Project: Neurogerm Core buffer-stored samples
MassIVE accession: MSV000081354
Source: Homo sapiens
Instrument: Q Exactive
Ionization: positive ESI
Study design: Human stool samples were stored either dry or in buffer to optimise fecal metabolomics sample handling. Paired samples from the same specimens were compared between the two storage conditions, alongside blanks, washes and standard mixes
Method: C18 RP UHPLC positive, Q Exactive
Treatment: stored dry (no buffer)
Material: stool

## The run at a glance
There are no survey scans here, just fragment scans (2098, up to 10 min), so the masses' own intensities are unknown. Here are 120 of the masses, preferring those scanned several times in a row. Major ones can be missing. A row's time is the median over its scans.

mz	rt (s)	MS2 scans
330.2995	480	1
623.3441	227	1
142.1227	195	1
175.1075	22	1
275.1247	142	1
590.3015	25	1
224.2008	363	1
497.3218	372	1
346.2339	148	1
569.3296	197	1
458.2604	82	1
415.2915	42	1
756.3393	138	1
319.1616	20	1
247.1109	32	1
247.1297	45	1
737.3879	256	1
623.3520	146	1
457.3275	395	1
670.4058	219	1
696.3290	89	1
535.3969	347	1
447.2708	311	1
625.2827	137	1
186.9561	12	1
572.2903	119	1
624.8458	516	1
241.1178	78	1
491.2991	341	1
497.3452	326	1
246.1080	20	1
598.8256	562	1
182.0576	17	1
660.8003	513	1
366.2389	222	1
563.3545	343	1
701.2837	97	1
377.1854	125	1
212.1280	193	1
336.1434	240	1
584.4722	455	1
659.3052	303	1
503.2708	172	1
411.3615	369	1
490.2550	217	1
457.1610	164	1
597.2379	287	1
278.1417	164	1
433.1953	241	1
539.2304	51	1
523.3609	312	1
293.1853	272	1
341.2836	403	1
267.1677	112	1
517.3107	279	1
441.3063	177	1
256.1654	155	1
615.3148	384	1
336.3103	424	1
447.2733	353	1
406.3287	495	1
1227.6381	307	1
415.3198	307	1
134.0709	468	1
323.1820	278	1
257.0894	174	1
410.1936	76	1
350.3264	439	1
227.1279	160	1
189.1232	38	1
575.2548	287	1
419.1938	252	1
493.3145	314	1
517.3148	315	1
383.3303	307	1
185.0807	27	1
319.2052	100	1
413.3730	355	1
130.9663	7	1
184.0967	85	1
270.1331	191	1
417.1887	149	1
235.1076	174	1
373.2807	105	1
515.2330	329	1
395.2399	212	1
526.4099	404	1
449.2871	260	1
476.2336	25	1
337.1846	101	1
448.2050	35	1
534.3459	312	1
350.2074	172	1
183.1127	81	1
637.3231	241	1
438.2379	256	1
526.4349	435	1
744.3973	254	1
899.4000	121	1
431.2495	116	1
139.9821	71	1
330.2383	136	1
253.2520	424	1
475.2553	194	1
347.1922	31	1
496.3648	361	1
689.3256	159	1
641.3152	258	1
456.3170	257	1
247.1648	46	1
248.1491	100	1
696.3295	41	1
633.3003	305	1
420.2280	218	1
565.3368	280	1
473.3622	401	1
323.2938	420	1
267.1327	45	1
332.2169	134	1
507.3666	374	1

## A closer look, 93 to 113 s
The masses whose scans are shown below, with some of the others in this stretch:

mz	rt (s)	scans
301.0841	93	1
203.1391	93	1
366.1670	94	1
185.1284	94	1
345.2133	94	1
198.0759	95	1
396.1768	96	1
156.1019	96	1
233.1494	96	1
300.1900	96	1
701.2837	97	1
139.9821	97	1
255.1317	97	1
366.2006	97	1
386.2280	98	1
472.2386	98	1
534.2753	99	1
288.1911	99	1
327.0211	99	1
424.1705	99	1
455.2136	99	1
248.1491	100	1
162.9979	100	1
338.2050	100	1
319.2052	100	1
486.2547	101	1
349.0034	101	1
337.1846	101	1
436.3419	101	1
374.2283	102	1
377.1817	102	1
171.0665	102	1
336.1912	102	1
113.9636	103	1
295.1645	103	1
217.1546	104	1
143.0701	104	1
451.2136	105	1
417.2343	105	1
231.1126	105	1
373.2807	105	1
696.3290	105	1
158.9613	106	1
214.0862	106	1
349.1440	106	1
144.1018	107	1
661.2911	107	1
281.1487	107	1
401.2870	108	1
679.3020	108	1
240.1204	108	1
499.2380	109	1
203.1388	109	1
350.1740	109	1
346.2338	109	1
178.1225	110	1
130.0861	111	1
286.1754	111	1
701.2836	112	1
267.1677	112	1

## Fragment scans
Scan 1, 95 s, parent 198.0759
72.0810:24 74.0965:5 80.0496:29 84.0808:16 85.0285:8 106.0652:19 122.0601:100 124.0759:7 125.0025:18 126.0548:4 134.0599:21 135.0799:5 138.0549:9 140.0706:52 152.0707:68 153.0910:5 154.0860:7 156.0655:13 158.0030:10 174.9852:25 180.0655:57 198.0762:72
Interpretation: Likely formula C9H11NO4 ([M+H]+, ion C9H12NO4+).
Assigned peaks: 80.0496 = C5H6N+; 84.0808 = C5H10N+; 85.0285 = C4H5O2+; 106.0652 = C7H8N+; 122.0601 = C7H8NO+; 124.0759 = C7H10NO+; 126.0548 = C6H8NO2+; 134.0599 = C8H8NO+; 138.0549 = C7H8NO2+; 140.0706 = C7H10NO2+; 152.0707 = C8H10NO2+; 154.0860 = C8H12NO2+; 156.0655 = C7H10NO3+; 180.0655 = C9H10NO3+; 198.0762 = C9H12NO4+ precursor
Structure candidates for C9H11NO4 [M+H]+, most likely first: O=C(O)CCn1cccc1C(=O)CO (in silico), p=0.21; not listed, p=0.79

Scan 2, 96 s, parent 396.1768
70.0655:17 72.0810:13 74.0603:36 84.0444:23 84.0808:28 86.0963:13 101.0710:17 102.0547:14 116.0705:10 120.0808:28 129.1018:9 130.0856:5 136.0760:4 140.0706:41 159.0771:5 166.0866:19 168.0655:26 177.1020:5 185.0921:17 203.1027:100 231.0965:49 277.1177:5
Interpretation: Tentatively Thr-Glu-Phe, CC(O)C(N)C(=O)NC(CCC(=O)O)C(=O)NC(Cc1ccccc1)C(=O)O or a related isomer (C18H25N3O7, [M+H]+). Likely class: Carboxylic acids and derivatives.
Assigned peaks: 70.0655 = C4H8N+; 72.0810 = C4H10N+; 74.0603 = C3H8NO+; 84.0444 = C4H6NO+; 84.0808 = C5H10N+; 86.0963 = C5H12N+; 101.0710 = C4H9N2O+; 102.0547 = C4H8NO2+; 116.0705 = C5H10NO2+; 120.0808 = C8H10N+; 129.1018 = C6H13N2O+; 130.0856 = C6H12NO2+; 136.0760 = C8H10NO+; 140.0706 = C7H10NO2+; 159.0771 = C6H11N2O3+; 166.0866 = C9H12NO2+; 168.0655 = C8H10NO3+; 177.1020 = C10H13N2O+; 185.0921 = C8H13N2O3+; 203.1027 = C8H15N2O4+; 231.0965 = C9H15N2O5+; 277.1177 = C14H17N2O4+

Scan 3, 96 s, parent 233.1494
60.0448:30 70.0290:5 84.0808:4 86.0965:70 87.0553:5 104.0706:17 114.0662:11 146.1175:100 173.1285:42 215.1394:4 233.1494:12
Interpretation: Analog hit: Ser-Ile | CCC(C)C(NC(=O)C(N)CO)C(=O)O | [M+H]+ | delta +14.0157 | +CH2. 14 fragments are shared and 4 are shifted. So [M+H]+ of C10H20N2O4. Likely change: one more CH2 (methylated form or homolog). The formula is firmer than the structure.
Assigned peaks: 60.0448 = C2H6NO+; 84.0808 = C5H10N+; 86.0965 = C5H12N+; 87.0553 = C3H7N2O+; 146.1175 = C7H16NO2+; 173.1285 = C8H17N2O2+; 215.1394 = C10H19N2O3+; 233.1494 = C10H21N2O4+ precursor

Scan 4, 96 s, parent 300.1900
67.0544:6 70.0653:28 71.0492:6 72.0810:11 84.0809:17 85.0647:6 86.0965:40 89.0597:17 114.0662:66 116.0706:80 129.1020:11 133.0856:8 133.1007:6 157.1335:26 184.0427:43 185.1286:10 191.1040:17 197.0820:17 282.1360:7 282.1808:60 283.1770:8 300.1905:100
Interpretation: Likely formula C14H25N3O4 ([M+H]+, ion C14H26N3O4+).
Assigned peaks: 67.0544 = C5H7+; 70.0653 = C4H8N+; 71.0492 = C4H7O+; 72.0810 = C4H10N+; 84.0809 = C5H10N+; 85.0647 = C5H9O+; 86.0965 = C5H12N+; 114.0662 = C4H8N3O+; 116.0706 = C5H10NO2+; 129.1020 = C6H13N2O+; 133.1007 = C10H13+; 157.1335 = C8H17N2O+; 185.1286 = C9H17N2O2+; 197.0820 = C10H13O4+; 282.1808 = C14H24N3O3+; 300.1905 = C14H26N3O4+ precursor

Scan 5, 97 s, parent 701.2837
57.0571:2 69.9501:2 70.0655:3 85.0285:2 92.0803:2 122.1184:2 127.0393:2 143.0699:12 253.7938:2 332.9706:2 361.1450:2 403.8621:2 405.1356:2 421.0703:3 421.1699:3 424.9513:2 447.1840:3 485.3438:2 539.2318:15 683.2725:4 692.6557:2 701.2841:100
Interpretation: Neutral losses: H2O to 683.2725, C6H10O5 to 539.2318. By mass alone: 127.0393 C6H7O3+, 85.0285 C4H5O2+, 70.0655 C4H8N+. Possible markers: 70.0655 (proline immonium). No formula scored well. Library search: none.

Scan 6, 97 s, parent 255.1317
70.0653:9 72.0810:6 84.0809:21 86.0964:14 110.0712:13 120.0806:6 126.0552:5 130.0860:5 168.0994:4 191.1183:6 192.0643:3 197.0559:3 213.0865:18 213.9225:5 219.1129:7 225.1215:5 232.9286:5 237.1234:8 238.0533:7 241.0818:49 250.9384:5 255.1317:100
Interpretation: Appears at about the same time as scan 3, and the two masses fit one molecule, C10H20N2O4, as [M+H]+ there and [M+Na]+ here. That would make the ion C10H20N2NaO4+.

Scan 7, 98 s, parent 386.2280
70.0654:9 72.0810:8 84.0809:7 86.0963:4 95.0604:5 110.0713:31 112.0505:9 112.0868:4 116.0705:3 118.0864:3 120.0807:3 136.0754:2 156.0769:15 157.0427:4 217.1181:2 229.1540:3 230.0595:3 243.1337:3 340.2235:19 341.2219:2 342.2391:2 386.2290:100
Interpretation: Best ion formula, uncertain: C18H32N3O6+.
Assigned peaks: 70.0654 = C4H8N+; 72.0810 = C4H10N+; 84.0809 = C5H10N+; 86.0963 = C5H12N+; 95.0604 = C5H7N2+; 110.0713 = C5H8N3+; 112.0505 = C4H6N3O+; 112.0868 = C5H10N3+; 116.0705 = C5H10NO2+; 118.0864 = C5H12NO2+; 120.0807 = C8H10N+; 136.0754 = C8H10NO+; 156.0769 = C6H10N3O2+; 217.1181 = C9H17N2O4+; 229.1540 = C11H21N2O3+; 243.1337 = C11H19N2O4+; 340.2235 = C17H30N3O4+; 342.2391 = C17H32N3O4+; 386.2290 = C18H32N3O6+ precursor

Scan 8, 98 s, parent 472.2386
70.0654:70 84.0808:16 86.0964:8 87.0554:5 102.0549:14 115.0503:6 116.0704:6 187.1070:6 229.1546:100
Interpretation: Ion formula C20H34N5O8+; adduct and structure open.
Assigned peaks: 70.0654 = C4H8N+; 84.0808 = C5H10N+; 86.0964 = C5H12N+; 87.0554 = C3H7N2O+; 102.0549 = C4H8NO2+; 115.0503 = C4H7N2O2+; 116.0704 = C5H10NO2+; 187.1070 = C8H15N2O3+; 229.1546 = C11H21N2O3+

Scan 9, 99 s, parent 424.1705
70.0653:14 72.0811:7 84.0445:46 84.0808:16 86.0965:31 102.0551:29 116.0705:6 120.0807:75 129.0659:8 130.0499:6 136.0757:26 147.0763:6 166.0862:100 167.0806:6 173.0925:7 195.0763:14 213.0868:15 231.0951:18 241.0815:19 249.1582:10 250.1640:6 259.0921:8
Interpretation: Tentatively Glu-Glu-Phe, NC(CCC(=O)O)C(=O)NC(CCC(=O)O)C(=O)NC(Cc1ccccc1)C(=O)O or a related isomer (C19H25N3O8, [M+H]+). Likely class: Polypeptides.
Assigned peaks: 70.0653 = C4H8N+; 72.0811 = C4H10N+; 84.0445 = C4H6NO+; 84.0808 = C5H10N+; 86.0965 = C5H12N+; 102.0551 = C4H8NO2+; 116.0705 = C5H10NO2+; 120.0807 = C8H10N+; 129.0659 = C5H9N2O2+; 130.0499 = C5H8NO3+; 136.0757 = C8H10NO+; 147.0763 = C5H11N2O3+; 166.0862 = C9H12NO2+; 167.0806 = C8H11N2O2+; 173.0925 = C7H13N2O3+; 195.0763 = C9H11N2O3+; 213.0868 = C9H13N2O4+; 241.0815 = C10H13N2O5+; 249.1582 = C14H21N2O2+; 259.0921 = C10H15N2O6+

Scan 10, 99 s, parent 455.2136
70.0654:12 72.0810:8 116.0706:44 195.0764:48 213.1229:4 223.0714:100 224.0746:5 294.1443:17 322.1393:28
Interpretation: Ion formula C20H31N4O8+; adduct and structure open. This ion alone may not settle the call.
Assigned peaks: 70.0654 = C4H8N+; 72.0810 = C4H10N+; 116.0706 = C5H10NO2+; 195.0764 = C9H11N2O3+; 213.1229 = C10H17N2O3+; 223.0714 = C10H11N2O4+; 294.1443 = C14H20N3O4+; 322.1393 = C15H20N3O5+

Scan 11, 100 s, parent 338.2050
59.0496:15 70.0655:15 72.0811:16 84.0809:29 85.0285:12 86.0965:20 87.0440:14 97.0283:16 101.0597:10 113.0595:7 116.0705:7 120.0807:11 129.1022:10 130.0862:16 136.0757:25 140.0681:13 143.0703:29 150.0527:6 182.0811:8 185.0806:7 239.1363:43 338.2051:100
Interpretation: By mass alone: 120.0807 C8H10N+, 116.0705 C5H10NO2+, 87.0440 C4H7O2+, 86.0965 C5H12N+, 85.0285 C4H5O2+, 84.0809 C5H10N+, 72.0811 C4H10N+, 70.0655 C4H8N+, 59.0496 C3H7O+. Possible markers: 120.0807 (phenylalanine immonium), 86.0965 (leucine or isoleucine immonium), 84.0809 (lysine or pipecolate immonium). No formula scored well. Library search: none.

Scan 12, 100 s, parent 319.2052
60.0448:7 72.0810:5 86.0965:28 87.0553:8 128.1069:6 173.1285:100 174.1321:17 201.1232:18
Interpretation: Likely formula C14H27N3O5 ([M+H]+, ion C14H28N3O5+). Likely class: Carboxylic acids and derivatives. What was isolated is the M+1 isotope of that ion.

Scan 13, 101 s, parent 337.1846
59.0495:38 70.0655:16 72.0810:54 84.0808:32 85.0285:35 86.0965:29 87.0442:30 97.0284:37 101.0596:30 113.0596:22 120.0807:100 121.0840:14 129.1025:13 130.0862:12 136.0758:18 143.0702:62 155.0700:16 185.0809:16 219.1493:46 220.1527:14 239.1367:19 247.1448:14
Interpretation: By mass alone: 136.0758 C8H10NO+, 129.1025 C6H13N2O+, 120.0807 C8H10N+, 87.0442 C4H7O2+, 86.0965 C5H12N+, 85.0285 C4H5O2+, 84.0808 C5H10N+, 72.0810 C4H10N+, 70.0655 C4H8N+, 59.0495 C3H7O+. Possible markers: 136.0758 (tyrosine immonium), 120.0807 (phenylalanine immonium), 86.0965 (leucine or isoleucine immonium). No formula scored well. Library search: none.

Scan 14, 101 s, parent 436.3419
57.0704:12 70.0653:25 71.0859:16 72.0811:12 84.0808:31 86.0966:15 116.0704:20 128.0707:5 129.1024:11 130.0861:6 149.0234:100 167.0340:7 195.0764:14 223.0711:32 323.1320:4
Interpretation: Ion formula C26H46NO4+; adduct and structure open. Likely class: Benzene and substituted derivatives.
Assigned peaks: 57.0704 = C4H9+; 71.0859 = C5H11+; 149.0234 = C8H5O3+; 167.0340 = C8H7O4+

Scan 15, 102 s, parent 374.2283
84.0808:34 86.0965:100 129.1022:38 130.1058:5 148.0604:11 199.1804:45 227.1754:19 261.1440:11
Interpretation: Tentatively Ile-Ile-Glu, CCC(C)C(N)C(=O)NC(C(=O)NC(CCC(=O)O)C(=O)O)C(C)CC or a related isomer (C17H31N3O6, [M+H]+).
Assigned peaks: 84.0808 = C5H10N+; 86.0965 = C5H12N+; 129.1022 = C6H13N2O+; 148.0604 = C5H10NO4+; 199.1804 = C11H23N2O+; 227.1754 = C12H23N2O2+; 261.1440 = C11H21N2O5+
Structure candidates for C17H31N3O6 [M+H]+, most likely first: Ile-Ile-Glu, CCC(C)C(N)C(=O)NC(C(=O)NC(CCC(=O)O)C(=O)O)C(C)CC, p=0.16; Leu-Leu-Glu, CC(C)CC(N)C(=O)NC(CC(C)C)C(=O)NC(CCC(=O)O)C(=O)O, p=0.10; Ile-Leu-Glu, CCC(C)C(N)C(=O)NC(CC(C)C)C(=O)NC(CCC(=O)O)C(=O)O, p=0.07; Leu-Ile-Glu, CCC(C)C(NC(=O)C(N)CC(C)C)C(=O)NC(CCC(=O)O)C(=O)O, p=0.05; not listed, p=0.62

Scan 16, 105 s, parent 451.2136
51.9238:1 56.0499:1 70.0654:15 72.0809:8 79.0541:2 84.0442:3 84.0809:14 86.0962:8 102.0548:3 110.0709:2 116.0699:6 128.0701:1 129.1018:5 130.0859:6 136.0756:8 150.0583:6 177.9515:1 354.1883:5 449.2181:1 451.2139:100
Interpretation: By mass alone: 116.0699 C5H10NO2+, 110.0709 C5H8N3+, 102.0548 C4H8NO2+, 86.0962 C5H12N+, 84.0809 C5H10N+, 84.0442 C4H6NO+, 79.0541 C6H7+, 72.0809 C4H10N+, 70.0654 C4H8N+, 56.0499 C3H6N+. Possible markers: 86.0962 (leucine or isoleucine immonium), 84.0809 (lysine or pipecolate immonium), 84.0442 (glutamate or glutamine fragment). No formula scored well. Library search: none.

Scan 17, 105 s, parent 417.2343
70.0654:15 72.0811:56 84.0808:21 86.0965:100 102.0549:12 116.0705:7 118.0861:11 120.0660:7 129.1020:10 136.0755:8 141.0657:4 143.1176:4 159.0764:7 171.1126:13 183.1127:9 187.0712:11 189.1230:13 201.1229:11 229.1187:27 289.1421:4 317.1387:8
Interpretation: Likely formula C18H32N4O7 ([M+H]+, ion C18H33N4O7+). Likely class: Polypeptides.
Assigned peaks: 70.0654 = C4H8N+; 72.0811 = C4H10N+; 84.0808 = C5H10N+; 86.0965 = C5H12N+; 102.0549 = C4H8NO2+; 116.0705 = C5H10NO2+; 118.0861 = C5H12NO2+; 120.0660 = C4H10NO3+; 129.1020 = C6H13N2O+; 136.0755 = C8H10NO+; 141.0657 = C6H9N2O2+; 143.1176 = C7H15N2O+; 159.0764 = C6H11N2O3+; 171.1126 = C8H15N2O2+; 183.1127 = C9H15N2O2+; 187.0712 = C7H11N2O4+; 189.1230 = C8H17N2O3+; 201.1229 = C9H17N2O3+; 229.1187 = C10H17N2O4+

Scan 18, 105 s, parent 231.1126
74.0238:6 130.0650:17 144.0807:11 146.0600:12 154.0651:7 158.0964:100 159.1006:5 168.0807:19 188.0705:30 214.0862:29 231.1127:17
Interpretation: C13H14N2O2, seen as [M+H]+. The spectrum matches Tetrahydroharman-3-carboxylic acid, CC1NC(C(=O)O)Cc2c1[nH]c1ccccc21 (MSI level 2). (Alkaloids and derivatives / Harmala alkaloids).
Assigned peaks: 74.0238 = C2H4NO2+; 130.0650 = C9H8N+ indolylmethyl (quinolinium); 144.0807 = C10H10N+; 146.0600 = C9H8NO+; 154.0651 = C11H8N+; 158.0964 = C11H12N+; 168.0807 = C12H10N+; 188.0705 = C11H10NO2+; 214.0862 = C13H12NO2+; 231.1127 = C13H15N2O2+ precursor

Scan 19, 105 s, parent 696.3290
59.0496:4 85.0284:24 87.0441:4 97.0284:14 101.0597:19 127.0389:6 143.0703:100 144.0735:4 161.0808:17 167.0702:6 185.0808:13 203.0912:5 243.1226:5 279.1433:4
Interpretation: Best ion formula, uncertain: C27H54NO19+.
Assigned peaks: 59.0496 = C3H7O+; 85.0284 = C4H5O2+; 87.0441 = C4H7O2+; 97.0284 = C5H5O2+; 101.0597 = C5H9O2+; 127.0389 = C6H7O3+; 143.0703 = C7H11O3+; 161.0808 = C7H13O4+; 167.0702 = C9H11O3+; 185.0808 = C9H13O4+; 203.0912 = C9H15O5+; 243.1226 = C12H19O5+; 279.1433 = C12H23O7+

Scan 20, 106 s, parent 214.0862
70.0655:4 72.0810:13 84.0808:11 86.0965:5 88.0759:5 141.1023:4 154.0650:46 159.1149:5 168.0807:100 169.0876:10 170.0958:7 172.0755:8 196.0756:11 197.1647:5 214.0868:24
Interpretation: Elutes with scan 18, and together they fit one molecule, C13H14N2O2, as [M+H]+ there and [M+H-NH3]+ here. So this ion is probably C13H12NO2+.
Assigned peaks: 154.0650 = C11H8N+; 168.0807 = C12H10N+; 170.0958 = C12H12N+; 172.0755 = C11H10NO+; 196.0756 = C13H10NO+; 214.0868 = C13H12NO2+ precursor

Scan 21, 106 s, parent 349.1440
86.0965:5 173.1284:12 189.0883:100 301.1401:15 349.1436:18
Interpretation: Neutral losses: CH4S to 301.1401. No formula scored well. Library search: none.

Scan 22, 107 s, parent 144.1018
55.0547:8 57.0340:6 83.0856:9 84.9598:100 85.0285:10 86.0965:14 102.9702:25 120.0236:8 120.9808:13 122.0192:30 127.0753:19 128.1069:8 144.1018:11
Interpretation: Ion formula C7H14NO2+; adduct and structure open. Much of the strong signal is not assigned to this ion.

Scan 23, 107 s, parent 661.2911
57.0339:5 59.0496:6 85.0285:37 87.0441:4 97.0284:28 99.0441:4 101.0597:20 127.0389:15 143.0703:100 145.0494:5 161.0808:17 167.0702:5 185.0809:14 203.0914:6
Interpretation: Best ion formula, uncertain: C27H49O18+.
Assigned peaks: 57.0339 = C3H5O+; 59.0496 = C3H7O+; 85.0285 = C4H5O2+; 87.0441 = C4H7O2+; 97.0284 = C5H5O2+; 99.0441 = C5H7O2+; 101.0597 = C5H9O2+; 127.0389 = C6H7O3+; 143.0703 = C7H11O3+; 145.0494 = C6H9O4+; 161.0808 = C7H13O4+; 167.0702 = C9H11O3+; 185.0809 = C9H13O4+; 203.0914 = C9H15O5+

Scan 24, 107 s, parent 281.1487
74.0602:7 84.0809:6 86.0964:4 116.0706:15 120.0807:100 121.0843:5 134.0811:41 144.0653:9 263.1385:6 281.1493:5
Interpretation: Likely formula C14H20N2O4 ([M+H]+, ion C14H21N2O4+). Likely class: Carboxylic acids and derivatives.
Assigned peaks: 74.0602 = C3H8NO+; 84.0809 = C5H10N+; 86.0964 = C5H12N+; 116.0706 = C5H10NO2+; 120.0807 = C8H10N+; 134.0811 = C5H12NO3+; 144.0653 = C6H10NO3+; 263.1385 = C14H19N2O3+; 281.1493 = C14H21N2O4+ precursor
Structure candidates for C14H20N2O4 [M+H]+, most likely first: COC(=O)C(NC(=O)C(N)Cc1ccccc1)C(C)O (in silico), p=0.21; not listed, p=0.79

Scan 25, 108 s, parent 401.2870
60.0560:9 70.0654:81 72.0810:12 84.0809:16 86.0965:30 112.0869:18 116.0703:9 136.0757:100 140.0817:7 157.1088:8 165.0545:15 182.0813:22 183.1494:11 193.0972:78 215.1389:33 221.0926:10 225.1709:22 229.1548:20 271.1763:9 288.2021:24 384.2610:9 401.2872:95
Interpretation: Likely formula C18H36N6O4 ([M+H]+, ion C18H37N6O4+). Likely class: Polypeptides.
Assigned peaks: 70.0654 = C4H8N+; 72.0810 = C4H10N+; 84.0809 = C5H10N+; 86.0965 = C5H12N+; 112.0869 = C5H10N3+; 116.0703 = C5H10NO2+; 136.0757 = C8H10NO+; 140.0817 = C6H10N3O+; 157.1088 = C6H13N4O+; 165.0545 = C9H9O3+; 182.0813 = C9H12NO3+; 183.1494 = C10H19N2O+; 193.0972 = C10H13N2O2+; 215.1389 = C10H19N2O3+; 225.1709 = C11H21N4O+; 229.1548 = C11H21N2O3+; 271.1763 = C12H23N4O3+; 288.2021 = C12H26N5O3+; 384.2610 = C18H34N5O4+; 401.2872 = C18H37N6O4+ precursor

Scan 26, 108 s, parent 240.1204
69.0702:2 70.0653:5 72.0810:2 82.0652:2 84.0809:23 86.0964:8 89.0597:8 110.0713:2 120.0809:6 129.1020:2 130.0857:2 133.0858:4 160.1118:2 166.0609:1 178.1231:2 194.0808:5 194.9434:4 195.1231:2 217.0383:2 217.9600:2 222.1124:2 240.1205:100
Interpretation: Ion formula C10H19NNaO4+; adduct and structure open. This ion alone may not settle the call.
Assigned peaks: 69.0702 = C5H9+; 70.0653 = C4H8N+; 72.0810 = C4H10N+; 82.0652 = C5H8N+; 84.0809 = C5H10N+; 86.0964 = C5H12N+; 89.0597 = C4H9O2+; 120.0809 = C8H10N+; 130.0857 = C6H12NO2+; 133.0858 = C6H13O3+; 240.1205 = C10H19NNaO4+ precursor

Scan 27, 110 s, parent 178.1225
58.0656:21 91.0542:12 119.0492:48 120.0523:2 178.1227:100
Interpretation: Ion formula C11H16NO+; adduct and structure open. Likely class: Benzene and substituted derivatives.
Assigned peaks: 58.0656 = C3H8N+; 91.0542 = C7H7+; 119.0492 = C8H7O+; 178.1227 = C11H16NO+ precursor
Structure candidates for C11H16NO [M]+, most likely first: (3-formylphenyl)methyl-trimethylazanium, C[N+](C)(C)Cc1cccc(C=O)c1, p=0.34; (2-formylphenyl)methyl-trimethylazanium, C[N+](C)(C)Cc1ccccc1C=O, p=0.27; trimethyl(phenacyl)azanium, C[N+](C)(C)CC(=O)c1ccccc1, p=0.16; (4-formylphenyl)methyl-trimethylazanium, C[N+](C)(C)Cc1ccc(C=O)cc1, p=0.04; not listed, p=0.19

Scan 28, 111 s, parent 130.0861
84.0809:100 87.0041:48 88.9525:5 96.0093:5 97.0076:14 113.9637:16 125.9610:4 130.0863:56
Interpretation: Likely formula C6H11NO2 ([M+H]+, ion C6H12NO2+).
Assigned peaks: 84.0809 = C5H10N+; 130.0863 = C6H12NO2+ precursor

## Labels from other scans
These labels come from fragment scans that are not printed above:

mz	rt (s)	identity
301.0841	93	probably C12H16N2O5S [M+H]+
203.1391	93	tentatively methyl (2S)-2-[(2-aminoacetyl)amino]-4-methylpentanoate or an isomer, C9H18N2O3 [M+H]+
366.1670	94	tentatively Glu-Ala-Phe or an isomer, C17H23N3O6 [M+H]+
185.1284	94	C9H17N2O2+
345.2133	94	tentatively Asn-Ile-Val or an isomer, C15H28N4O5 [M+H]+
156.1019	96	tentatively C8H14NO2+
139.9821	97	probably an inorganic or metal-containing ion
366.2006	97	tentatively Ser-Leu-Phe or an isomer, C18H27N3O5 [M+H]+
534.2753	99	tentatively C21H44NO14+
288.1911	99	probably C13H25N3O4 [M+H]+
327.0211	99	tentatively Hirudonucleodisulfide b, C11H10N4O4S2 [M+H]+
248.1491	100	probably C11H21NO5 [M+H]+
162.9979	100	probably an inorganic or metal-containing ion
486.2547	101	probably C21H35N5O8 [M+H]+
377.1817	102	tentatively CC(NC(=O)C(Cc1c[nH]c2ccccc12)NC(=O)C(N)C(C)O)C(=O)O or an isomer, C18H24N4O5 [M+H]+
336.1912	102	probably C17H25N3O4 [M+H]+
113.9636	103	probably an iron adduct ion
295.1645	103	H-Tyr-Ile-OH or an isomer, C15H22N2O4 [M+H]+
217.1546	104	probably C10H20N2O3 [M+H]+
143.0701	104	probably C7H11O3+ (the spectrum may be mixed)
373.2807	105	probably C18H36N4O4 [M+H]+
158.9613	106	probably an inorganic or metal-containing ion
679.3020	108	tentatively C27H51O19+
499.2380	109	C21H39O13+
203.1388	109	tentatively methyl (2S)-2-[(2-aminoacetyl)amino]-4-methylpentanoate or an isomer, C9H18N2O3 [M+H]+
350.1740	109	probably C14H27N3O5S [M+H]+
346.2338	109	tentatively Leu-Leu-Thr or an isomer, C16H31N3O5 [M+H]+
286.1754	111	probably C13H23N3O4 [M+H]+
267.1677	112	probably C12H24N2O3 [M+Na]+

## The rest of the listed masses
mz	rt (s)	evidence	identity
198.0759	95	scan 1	probably C9H11NO4 [M+H]+
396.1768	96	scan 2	tentatively Thr-Glu-Phe or an isomer, C18H25N3O7 [M+H]+
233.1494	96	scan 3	probably C10H20N2O4 [M+H]+
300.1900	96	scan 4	probably C14H25N3O4 [M+H]+
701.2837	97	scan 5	no label
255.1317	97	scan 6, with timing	probably [M+Na]+ of the molecule that gives 233.1494 (C10H20N2O4)
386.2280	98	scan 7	tentatively C18H32N3O6+
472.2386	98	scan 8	C20H34N5O8+
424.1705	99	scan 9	tentatively Glu-Glu-Phe or an isomer, C19H25N3O8 [M+H]+
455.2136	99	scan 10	probably C20H31N4O8+
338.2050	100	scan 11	no label
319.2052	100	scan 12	perhaps an isotope peak of C14H28N3O5+
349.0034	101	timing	probably [M+Na]+ of the molecule that gives 327.0211 (tentatively Hirudonucleodisulfide b)
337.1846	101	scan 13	no label
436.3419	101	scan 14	C26H46NO4+
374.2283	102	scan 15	tentatively Ile-Ile-Glu or an isomer, C17H31N3O6 [M+H]+
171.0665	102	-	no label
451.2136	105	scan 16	no label
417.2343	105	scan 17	probably C18H32N4O7 [M+H]+
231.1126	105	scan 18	putatively Tetrahydroharman-3-carboxylic acid, C13H14N2O2 [M+H]+
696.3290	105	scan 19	tentatively C27H54NO19+
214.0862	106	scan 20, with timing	probably [M+H-NH3]+ of the molecule that gives 231.1126 (putatively Tetrahydroharman-3-carboxylic acid)
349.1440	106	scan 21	no label
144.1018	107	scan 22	probably C7H14NO2+ (the spectrum may be mixed)
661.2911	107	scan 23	tentatively C27H49O18+
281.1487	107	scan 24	probably C14H20N2O4 [M+H]+
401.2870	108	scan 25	probably C18H36N6O4 [M+H]+
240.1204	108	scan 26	probably C10H19NNaO4+
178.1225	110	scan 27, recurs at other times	C11H16NO+ (perhaps background, or a peak's tail)
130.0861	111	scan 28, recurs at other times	probably C6H11NO2 [M+H]+ (perhaps background, or a peak's tail)
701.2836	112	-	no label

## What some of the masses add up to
- At 96 s, 2 masses probably come from one molecule, C10H20N2O4: 233.1494 [M+H]+ and 255.1317 [M+Na]+.
- At 99 s, 2 masses probably come from one molecule, tentatively Hirudonucleodisulfide b (C11H10N4O4S2): 327.0211 [M+H]+ and 349.0034 [M+Na]+.
- At 105 s, 2 masses probably come from one molecule, putatively Tetrahydroharman-3-carboxylic acid (C13H14N2O2): 231.1126 [M+H]+ and 214.0862 [M+H-NH3]+.